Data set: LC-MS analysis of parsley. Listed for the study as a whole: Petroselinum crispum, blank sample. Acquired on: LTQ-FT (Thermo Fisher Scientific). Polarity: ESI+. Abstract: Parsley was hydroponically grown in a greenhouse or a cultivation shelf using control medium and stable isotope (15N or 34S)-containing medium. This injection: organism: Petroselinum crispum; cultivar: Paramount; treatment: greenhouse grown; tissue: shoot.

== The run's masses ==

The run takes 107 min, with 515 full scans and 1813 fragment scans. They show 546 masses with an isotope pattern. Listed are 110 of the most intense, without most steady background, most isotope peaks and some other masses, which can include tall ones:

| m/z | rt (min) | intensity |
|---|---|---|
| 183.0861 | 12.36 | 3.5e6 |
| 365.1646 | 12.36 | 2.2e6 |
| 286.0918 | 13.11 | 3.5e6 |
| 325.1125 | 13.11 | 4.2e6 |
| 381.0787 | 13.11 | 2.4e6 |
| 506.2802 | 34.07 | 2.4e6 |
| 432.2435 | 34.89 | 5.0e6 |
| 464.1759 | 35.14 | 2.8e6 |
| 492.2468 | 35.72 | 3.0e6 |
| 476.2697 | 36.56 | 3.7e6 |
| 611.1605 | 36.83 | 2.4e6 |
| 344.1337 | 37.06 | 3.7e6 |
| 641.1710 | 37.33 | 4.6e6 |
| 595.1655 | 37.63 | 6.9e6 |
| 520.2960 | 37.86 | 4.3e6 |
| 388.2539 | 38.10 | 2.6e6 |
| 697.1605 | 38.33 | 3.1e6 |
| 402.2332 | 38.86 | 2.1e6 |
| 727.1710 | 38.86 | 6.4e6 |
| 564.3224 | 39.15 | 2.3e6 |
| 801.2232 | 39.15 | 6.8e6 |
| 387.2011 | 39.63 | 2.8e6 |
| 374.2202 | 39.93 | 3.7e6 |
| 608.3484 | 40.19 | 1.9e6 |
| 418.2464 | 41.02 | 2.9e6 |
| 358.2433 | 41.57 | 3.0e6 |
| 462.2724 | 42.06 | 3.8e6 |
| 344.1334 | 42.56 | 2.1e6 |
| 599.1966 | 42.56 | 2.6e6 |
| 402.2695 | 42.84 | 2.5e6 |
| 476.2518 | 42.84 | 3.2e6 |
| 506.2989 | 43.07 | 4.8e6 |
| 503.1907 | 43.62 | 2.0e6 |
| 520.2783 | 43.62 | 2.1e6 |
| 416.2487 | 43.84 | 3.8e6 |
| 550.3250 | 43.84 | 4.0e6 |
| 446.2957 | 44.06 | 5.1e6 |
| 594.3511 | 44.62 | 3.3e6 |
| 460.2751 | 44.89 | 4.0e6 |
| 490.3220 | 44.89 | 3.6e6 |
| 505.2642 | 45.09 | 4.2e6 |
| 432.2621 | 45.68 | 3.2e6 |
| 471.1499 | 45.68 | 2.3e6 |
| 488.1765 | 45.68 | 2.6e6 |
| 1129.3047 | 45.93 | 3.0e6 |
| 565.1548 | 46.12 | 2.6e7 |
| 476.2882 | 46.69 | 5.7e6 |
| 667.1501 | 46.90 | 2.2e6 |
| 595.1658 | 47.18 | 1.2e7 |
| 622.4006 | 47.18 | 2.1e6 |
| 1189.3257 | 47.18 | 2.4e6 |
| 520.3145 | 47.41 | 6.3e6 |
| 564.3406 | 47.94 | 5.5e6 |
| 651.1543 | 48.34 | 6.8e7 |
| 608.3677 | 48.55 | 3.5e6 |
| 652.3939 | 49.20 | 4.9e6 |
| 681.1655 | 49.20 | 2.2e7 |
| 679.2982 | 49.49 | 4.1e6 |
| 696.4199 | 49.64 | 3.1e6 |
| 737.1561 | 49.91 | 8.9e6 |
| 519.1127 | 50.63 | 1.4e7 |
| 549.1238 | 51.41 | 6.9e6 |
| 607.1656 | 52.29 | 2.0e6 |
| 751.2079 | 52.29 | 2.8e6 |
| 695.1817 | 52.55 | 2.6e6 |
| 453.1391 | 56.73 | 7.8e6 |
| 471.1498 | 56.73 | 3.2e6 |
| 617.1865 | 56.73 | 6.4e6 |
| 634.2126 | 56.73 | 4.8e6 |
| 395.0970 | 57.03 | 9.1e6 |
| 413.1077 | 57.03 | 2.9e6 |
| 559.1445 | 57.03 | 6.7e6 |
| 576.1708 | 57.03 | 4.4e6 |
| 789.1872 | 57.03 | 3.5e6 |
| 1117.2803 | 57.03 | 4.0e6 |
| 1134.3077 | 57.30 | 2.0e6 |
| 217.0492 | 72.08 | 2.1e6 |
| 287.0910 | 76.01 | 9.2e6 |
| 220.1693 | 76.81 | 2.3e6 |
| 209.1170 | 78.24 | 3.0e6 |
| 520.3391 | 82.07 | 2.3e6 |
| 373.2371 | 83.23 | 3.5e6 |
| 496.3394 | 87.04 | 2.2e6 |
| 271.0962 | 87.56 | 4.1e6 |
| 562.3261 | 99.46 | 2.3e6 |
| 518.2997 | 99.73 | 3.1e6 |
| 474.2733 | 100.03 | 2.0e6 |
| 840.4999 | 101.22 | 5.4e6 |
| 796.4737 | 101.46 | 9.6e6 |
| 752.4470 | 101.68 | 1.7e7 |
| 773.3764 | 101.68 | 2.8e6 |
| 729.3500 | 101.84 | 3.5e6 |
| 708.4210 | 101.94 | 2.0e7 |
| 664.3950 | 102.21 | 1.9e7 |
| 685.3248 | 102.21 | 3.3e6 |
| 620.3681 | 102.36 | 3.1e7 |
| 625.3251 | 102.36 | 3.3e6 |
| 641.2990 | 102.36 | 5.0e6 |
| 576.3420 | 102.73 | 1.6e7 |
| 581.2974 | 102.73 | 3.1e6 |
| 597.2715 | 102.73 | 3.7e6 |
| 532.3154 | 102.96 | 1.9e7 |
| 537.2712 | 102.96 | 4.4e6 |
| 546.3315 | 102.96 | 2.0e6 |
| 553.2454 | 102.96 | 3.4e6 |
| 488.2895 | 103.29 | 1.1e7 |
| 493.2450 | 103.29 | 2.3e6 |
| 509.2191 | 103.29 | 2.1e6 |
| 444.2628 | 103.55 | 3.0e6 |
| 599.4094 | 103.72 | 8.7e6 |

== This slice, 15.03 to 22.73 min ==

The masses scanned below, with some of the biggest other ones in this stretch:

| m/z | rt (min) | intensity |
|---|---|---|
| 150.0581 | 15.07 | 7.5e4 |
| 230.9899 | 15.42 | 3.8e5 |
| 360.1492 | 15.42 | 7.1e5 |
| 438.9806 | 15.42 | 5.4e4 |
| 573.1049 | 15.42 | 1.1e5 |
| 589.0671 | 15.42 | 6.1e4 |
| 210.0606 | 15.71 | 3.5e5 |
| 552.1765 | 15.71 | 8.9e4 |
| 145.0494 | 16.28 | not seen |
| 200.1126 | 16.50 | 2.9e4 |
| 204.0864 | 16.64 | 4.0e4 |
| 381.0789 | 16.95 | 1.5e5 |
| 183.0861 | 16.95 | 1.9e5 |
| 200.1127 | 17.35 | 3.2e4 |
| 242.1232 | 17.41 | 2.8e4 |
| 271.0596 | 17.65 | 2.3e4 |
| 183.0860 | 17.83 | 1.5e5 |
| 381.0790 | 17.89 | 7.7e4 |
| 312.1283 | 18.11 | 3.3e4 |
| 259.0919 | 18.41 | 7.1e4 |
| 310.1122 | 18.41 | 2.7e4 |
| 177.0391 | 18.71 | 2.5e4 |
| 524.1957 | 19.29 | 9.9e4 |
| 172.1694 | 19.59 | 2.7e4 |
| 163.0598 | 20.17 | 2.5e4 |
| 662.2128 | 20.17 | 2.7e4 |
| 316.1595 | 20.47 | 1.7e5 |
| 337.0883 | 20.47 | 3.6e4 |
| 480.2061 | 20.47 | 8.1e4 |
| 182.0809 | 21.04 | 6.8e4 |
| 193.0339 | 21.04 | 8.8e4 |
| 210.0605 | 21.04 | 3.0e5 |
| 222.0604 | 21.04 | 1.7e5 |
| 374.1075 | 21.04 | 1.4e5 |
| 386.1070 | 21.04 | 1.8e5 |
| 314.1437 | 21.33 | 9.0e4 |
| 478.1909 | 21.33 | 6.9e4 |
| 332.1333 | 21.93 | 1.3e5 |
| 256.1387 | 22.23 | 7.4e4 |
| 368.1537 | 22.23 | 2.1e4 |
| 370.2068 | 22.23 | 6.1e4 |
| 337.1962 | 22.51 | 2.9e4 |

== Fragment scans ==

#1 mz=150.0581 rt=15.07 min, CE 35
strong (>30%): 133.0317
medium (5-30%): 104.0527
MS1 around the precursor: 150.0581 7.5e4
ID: C5H11NO2S, seen as [M+H]+; assigned to Methionine, CSCCC(N)C(=O)O. Class: Carboxylic acids and derivatives.
Annotated peaks: 104.0527 C4H10NS+ (CH2O2 lost); 133.0317 C5H9O2S+ (NH3 lost)
Possible structures for C5H11NO2S [M+H]+ (probability): 1.00 Methionine, CSCCC(N)C(=O)O; 0.00 something else

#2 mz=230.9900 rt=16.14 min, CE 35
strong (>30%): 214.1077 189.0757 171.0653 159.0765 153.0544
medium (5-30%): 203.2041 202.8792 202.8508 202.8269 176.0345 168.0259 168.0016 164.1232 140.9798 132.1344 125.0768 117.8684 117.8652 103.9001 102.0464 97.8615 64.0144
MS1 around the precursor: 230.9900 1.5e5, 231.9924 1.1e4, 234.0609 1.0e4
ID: No confident match or formula.

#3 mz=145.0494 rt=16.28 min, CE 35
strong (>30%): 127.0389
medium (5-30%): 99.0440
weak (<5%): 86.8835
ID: Ion formula C6H9O4+; adduct and structure open. A better scan would help confirm this.
Annotated peaks: 99.0440 C5H7O2+ (CH2O2 lost); 127.0389 C6H7O3+ (H2O lost)

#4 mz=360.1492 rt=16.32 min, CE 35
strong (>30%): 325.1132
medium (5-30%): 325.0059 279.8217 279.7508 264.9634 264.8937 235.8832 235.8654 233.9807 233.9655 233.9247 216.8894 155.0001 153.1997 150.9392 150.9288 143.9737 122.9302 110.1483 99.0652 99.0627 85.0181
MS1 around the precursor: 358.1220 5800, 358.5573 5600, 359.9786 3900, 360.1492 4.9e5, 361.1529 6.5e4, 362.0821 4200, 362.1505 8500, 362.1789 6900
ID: Best ion formula, uncertain: C12H26NO11+. A better scan would help confirm this. Much of the strong signal is not assigned to this ion.

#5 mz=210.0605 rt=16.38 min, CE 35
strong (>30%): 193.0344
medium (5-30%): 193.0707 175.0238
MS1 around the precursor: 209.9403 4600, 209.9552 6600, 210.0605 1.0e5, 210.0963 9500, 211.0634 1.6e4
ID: Ion C6H12NO7+, likely [M+NH4]+ of C6H8O7; structure open.
Annotated peaks: 175.0238 C6H7O6+ (H2O + NH3 lost); 193.0344 C6H9O7+ (NH3 lost)
Possible structures for C6H8O7 [M+NH4]+ (probability): 0.21 Citric acid, O=C(O)CC(O)(CC(=O)O)C(=O)O; 0.07 3,4,5,6-tetrahydroxy-3,4-dihydro-2H-pyran-2-carboxylic acid, O=C(O)C1OC(O)=C(O)C(O)C1O; 0.07 Isocitric acid, O=C(O)CC(C(=O)O)C(O)C(=O)O; 0.65 something else

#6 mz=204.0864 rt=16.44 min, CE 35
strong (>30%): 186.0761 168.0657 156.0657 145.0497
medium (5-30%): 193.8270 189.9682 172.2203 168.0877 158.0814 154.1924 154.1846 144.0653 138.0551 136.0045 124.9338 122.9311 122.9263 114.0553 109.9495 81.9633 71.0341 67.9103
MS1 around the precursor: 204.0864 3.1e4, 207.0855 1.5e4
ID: Ion formula C8H14NO5+; adduct and structure open.
Annotated peaks: 114.0553 C5H8NO2+ (C3H6O3 lost); 138.0551 C7H8NO2+; 144.0653 C6H10NO3+ (C2H4O2 lost); 145.0497 C6H9O4+ (C2H5NO lost); 156.0657 C7H10NO3+ (CH4O2 lost); 158.0814 C7H12NO3+ (CH2O2 lost); 168.0657 C8H10NO3+ (2 H2O lost); 186.0761 C8H12NO4+ (H2O lost)

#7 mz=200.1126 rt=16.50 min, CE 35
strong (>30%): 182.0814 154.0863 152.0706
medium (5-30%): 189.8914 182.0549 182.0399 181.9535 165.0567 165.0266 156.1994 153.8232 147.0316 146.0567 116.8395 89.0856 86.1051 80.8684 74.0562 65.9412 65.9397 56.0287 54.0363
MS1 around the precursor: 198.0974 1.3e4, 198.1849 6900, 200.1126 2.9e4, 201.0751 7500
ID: Best ion formula, uncertain: C6H18NO6+. Another ion of the same compound would help confirm this. Much of the strong signal is not assigned to this ion.

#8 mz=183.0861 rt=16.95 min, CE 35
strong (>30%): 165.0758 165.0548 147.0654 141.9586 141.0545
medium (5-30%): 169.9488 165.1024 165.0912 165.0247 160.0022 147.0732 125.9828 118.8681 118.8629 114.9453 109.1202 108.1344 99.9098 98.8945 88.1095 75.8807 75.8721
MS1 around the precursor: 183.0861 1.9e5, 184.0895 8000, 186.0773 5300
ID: Best ion formula, uncertain: C6H15O6+. Much of the strong signal is not assigned to this ion.

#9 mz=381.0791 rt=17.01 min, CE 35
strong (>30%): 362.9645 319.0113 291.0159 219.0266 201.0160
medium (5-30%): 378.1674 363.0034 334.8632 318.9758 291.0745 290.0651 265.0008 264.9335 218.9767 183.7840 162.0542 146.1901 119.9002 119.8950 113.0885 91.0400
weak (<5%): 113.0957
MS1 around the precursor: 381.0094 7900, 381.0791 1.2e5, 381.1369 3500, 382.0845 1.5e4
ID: Mass differences fit C6H10O5 to 219.0266, C6H12O6 to 201.0160.

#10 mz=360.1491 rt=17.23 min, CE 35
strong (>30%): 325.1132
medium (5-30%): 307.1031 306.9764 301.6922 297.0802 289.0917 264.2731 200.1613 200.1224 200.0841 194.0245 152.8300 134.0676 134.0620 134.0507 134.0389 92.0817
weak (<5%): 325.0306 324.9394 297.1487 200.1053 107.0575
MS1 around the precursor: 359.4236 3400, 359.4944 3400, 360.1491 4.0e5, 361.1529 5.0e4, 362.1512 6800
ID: Ion formula C12H26NO11+; adduct and structure open.
Annotated peaks: 289.0917 C12H17O8+; 307.1031 C12H19O9+ (2 H2O + NH3 lost); 325.1132 C12H21O10+ (H2O + NH3 lost)

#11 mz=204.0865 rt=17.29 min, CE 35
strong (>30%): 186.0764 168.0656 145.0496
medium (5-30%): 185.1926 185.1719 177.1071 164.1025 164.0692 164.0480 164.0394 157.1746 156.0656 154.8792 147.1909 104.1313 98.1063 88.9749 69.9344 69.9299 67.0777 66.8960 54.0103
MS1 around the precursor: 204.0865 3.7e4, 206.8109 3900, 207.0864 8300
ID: Ion formula C8H14NO5+; adduct and structure open.
Annotated peaks: 145.0496 C6H9O4+ (C2H5NO lost); 156.0656 C7H10NO3+ (CH4O2 lost); 168.0656 C8H10NO3+ (2 H2O lost); 186.0764 C8H12NO4+ (H2O lost)

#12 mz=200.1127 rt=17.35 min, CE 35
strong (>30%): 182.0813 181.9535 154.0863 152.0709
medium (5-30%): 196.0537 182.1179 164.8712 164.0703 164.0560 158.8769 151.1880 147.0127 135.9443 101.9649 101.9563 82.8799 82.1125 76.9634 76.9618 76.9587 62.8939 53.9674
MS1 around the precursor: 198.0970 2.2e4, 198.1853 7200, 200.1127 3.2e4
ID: Best ion formula, uncertain: C6H18NO6+. Another ion of the same compound would help confirm this. Much of the strong signal is not assigned to this ion.

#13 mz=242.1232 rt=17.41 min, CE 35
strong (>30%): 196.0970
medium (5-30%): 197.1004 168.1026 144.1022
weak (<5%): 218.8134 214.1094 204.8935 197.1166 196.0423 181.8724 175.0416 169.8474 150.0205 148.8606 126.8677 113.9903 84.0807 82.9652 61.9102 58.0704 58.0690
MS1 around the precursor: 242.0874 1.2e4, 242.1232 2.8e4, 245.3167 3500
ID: Not annotated.

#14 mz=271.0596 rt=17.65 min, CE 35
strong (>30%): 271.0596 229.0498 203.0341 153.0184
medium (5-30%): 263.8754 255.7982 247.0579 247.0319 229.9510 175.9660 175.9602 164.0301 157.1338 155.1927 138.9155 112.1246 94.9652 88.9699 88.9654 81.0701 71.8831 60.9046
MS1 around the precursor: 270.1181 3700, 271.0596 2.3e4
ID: Best ion formula, uncertain: C15H11O5+.
Annotated peaks: 153.0184 C7H5O4+ (C8H6O lost); 203.0341 C11H7O4+ (C4H4O lost); 229.0498 C13H9O4+ (C2H2O lost); 271.0596 C15H11O5+ precursor

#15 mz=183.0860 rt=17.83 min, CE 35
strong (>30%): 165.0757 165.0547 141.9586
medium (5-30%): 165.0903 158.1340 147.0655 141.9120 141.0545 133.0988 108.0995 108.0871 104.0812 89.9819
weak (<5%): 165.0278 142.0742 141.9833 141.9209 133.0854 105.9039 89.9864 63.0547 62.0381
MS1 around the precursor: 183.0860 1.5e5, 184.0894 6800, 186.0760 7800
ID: Ion formula C6H15O6+; adduct and structure open. Much of the strong signal is not assigned to this ion.

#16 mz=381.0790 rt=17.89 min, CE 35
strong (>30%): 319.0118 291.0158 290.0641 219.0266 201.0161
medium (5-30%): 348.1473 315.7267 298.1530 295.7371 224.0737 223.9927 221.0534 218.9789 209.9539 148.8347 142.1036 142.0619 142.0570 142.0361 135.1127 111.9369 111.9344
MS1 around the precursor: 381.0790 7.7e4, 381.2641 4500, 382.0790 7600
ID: Best ion formula, uncertain: C15H18NaO10+.

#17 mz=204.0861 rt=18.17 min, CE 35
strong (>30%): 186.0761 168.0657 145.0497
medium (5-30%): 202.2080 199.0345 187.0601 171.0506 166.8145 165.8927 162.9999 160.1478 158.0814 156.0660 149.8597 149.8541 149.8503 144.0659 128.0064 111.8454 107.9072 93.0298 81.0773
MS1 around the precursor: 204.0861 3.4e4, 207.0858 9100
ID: Ion formula C8H14NO5+; adduct and structure open.
Annotated peaks: 144.0659 C6H10NO3+ (C2H4O2 lost); 145.0497 C6H9O4+ (C2H5NO lost); 156.0660 C7H10NO3+ (CH4O2 lost); 158.0814 C7H12NO3+ (CH2O2 lost); 168.0657 C8H10NO3+ (2 H2O lost); 186.0761 C8H12NO4+ (H2O lost); 187.0601 C8H11O5+ (NH3 lost)

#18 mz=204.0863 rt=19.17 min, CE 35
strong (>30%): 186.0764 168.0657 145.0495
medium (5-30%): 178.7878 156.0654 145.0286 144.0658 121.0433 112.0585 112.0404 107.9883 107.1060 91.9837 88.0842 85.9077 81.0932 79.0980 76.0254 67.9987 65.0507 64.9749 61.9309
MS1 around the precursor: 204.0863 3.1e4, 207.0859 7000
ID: Ion formula C8H14NO5+; adduct and structure open.
Annotated peaks: 144.0658 C6H10NO3+ (C2H4O2 lost); 145.0495 C6H9O4+ (C2H5NO lost); 156.0654 C7H10NO3+ (CH4O2 lost); 168.0657 C8H10NO3+ (2 H2O lost); 186.0764 C8H12NO4+ (H2O lost)

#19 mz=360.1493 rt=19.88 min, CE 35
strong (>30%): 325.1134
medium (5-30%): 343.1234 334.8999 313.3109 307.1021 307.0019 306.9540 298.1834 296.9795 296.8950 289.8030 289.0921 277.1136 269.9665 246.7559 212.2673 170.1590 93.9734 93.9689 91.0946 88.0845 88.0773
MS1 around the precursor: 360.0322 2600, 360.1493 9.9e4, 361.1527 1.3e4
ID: Best ion formula, uncertain: C12H26NO11+.
Annotated peaks: 289.0921 C12H17O8+; 307.1021 C12H19O9+ (2 H2O + NH3 lost); 325.1134 C12H21O10+ (H2O + NH3 lost); 343.1234 C12H23O11+ (NH3 lost)

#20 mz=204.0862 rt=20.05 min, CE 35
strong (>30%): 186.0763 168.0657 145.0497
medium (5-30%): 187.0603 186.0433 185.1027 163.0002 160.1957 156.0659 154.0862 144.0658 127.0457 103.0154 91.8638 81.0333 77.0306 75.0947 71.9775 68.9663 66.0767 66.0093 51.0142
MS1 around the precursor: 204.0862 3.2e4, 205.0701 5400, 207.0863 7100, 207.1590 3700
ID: Ion formula C8H14NO5+; adduct and structure open.
Annotated peaks: 81.0333 C5H5O+ (C3H9NO4 lost); 144.0658 C6H10NO3+ (C2H4O2 lost); 145.0497 C6H9O4+ (C2H5NO lost); 156.0659 C7H10NO3+ (CH4O2 lost); 168.0657 C8H10NO3+ (2 H2O lost); 186.0763 C8H12NO4+ (H2O lost); 187.0603 C8H11O5+ (NH3 lost)

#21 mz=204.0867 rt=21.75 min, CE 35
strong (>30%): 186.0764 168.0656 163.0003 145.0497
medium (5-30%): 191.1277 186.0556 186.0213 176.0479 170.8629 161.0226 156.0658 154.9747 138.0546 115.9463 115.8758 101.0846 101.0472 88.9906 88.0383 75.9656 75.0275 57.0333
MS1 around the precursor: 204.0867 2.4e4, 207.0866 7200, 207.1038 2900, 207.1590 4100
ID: Ion formula C8H14NO5+; adduct and structure open.
Annotated peaks: 57.0333 C3H5O+ (C5H9NO4 lost); 138.0546 C7H8NO2+; 145.0497 C6H9O4+ (C2H5NO lost); 156.0658 C7H10NO3+ (CH4O2 lost); 168.0656 C8H10NO3+ (2 H2O lost); 186.0764 C8H12NO4+ (H2O lost)

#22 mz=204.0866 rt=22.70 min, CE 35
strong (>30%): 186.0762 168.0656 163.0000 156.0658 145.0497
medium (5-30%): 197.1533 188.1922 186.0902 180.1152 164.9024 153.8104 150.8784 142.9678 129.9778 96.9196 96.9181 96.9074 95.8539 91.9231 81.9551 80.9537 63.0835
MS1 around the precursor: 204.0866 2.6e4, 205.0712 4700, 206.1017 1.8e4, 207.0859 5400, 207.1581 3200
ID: Ion formula C8H14NO5+; adduct and structure open.
Annotated peaks: 145.0497 C6H9O4+ (C2H5NO lost); 156.0658 C7H10NO3+ (CH4O2 lost); 168.0656 C8H10NO3+ (2 H2O lost); 186.0762 C8H12NO4+ (H2O lost)

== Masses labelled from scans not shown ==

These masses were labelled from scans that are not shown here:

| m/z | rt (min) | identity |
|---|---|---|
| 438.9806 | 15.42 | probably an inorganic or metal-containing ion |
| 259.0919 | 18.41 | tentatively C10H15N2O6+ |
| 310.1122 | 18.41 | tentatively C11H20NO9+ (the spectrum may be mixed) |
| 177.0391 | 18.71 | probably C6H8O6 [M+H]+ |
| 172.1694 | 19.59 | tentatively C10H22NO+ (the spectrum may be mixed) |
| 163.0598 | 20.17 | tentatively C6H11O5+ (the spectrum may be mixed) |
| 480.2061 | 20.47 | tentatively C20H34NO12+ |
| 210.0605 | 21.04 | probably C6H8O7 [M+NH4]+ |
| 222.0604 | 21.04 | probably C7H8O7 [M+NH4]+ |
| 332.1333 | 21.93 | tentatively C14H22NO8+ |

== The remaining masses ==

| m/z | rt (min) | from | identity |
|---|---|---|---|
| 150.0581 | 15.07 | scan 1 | Methionine, C5H11NO2S [M+H]+ |
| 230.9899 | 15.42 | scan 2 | not assigned |
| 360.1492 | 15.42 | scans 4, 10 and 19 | tentatively C12H26NO11+ (the spectrum may be mixed) |
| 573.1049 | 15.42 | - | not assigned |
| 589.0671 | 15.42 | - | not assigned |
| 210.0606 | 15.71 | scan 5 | probably C6H8O7 [M+NH4]+ |
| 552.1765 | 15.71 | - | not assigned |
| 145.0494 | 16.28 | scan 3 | probably C6H9O4+ (not in the survey scan, so doubtful) |
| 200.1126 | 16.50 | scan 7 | tentatively C6H18NO6+ (the spectrum may be mixed) |
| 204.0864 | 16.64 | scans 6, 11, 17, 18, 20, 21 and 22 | C8H14NO5+ |
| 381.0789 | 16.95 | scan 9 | not assigned |
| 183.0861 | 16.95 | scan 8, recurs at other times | tentatively C6H15O6+ (the spectrum may be mixed) (perhaps background, or a peak's tail) |
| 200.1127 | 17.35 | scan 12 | tentatively C6H18NO6+ (the spectrum may be mixed) |
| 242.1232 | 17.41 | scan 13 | not assigned |
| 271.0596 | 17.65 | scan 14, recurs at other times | tentatively C15H11O5+ (perhaps background, or a peak's tail) |
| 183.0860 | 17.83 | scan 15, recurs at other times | probably C6H15O6+ (the spectrum may be mixed) (perhaps background, or a peak's tail) |
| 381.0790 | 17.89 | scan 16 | tentatively C15H18NaO10+ |
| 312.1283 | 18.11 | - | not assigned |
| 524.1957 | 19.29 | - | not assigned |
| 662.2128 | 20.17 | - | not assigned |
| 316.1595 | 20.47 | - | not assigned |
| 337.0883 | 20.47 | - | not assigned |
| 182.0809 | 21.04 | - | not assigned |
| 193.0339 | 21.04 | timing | probably [M+H]+ of the molecule that gives 210.0605 (C6H8O7) |
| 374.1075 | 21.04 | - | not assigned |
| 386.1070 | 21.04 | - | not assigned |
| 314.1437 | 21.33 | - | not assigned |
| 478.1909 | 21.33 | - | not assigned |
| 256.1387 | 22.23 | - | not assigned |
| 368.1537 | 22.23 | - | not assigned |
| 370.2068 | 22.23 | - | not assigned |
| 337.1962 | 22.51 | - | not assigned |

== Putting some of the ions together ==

- At 21.04 min, 2 masses probably come from one molecule, C6H8O7: 210.0605 [M+NH4]+ and 193.0339 [M+H]+.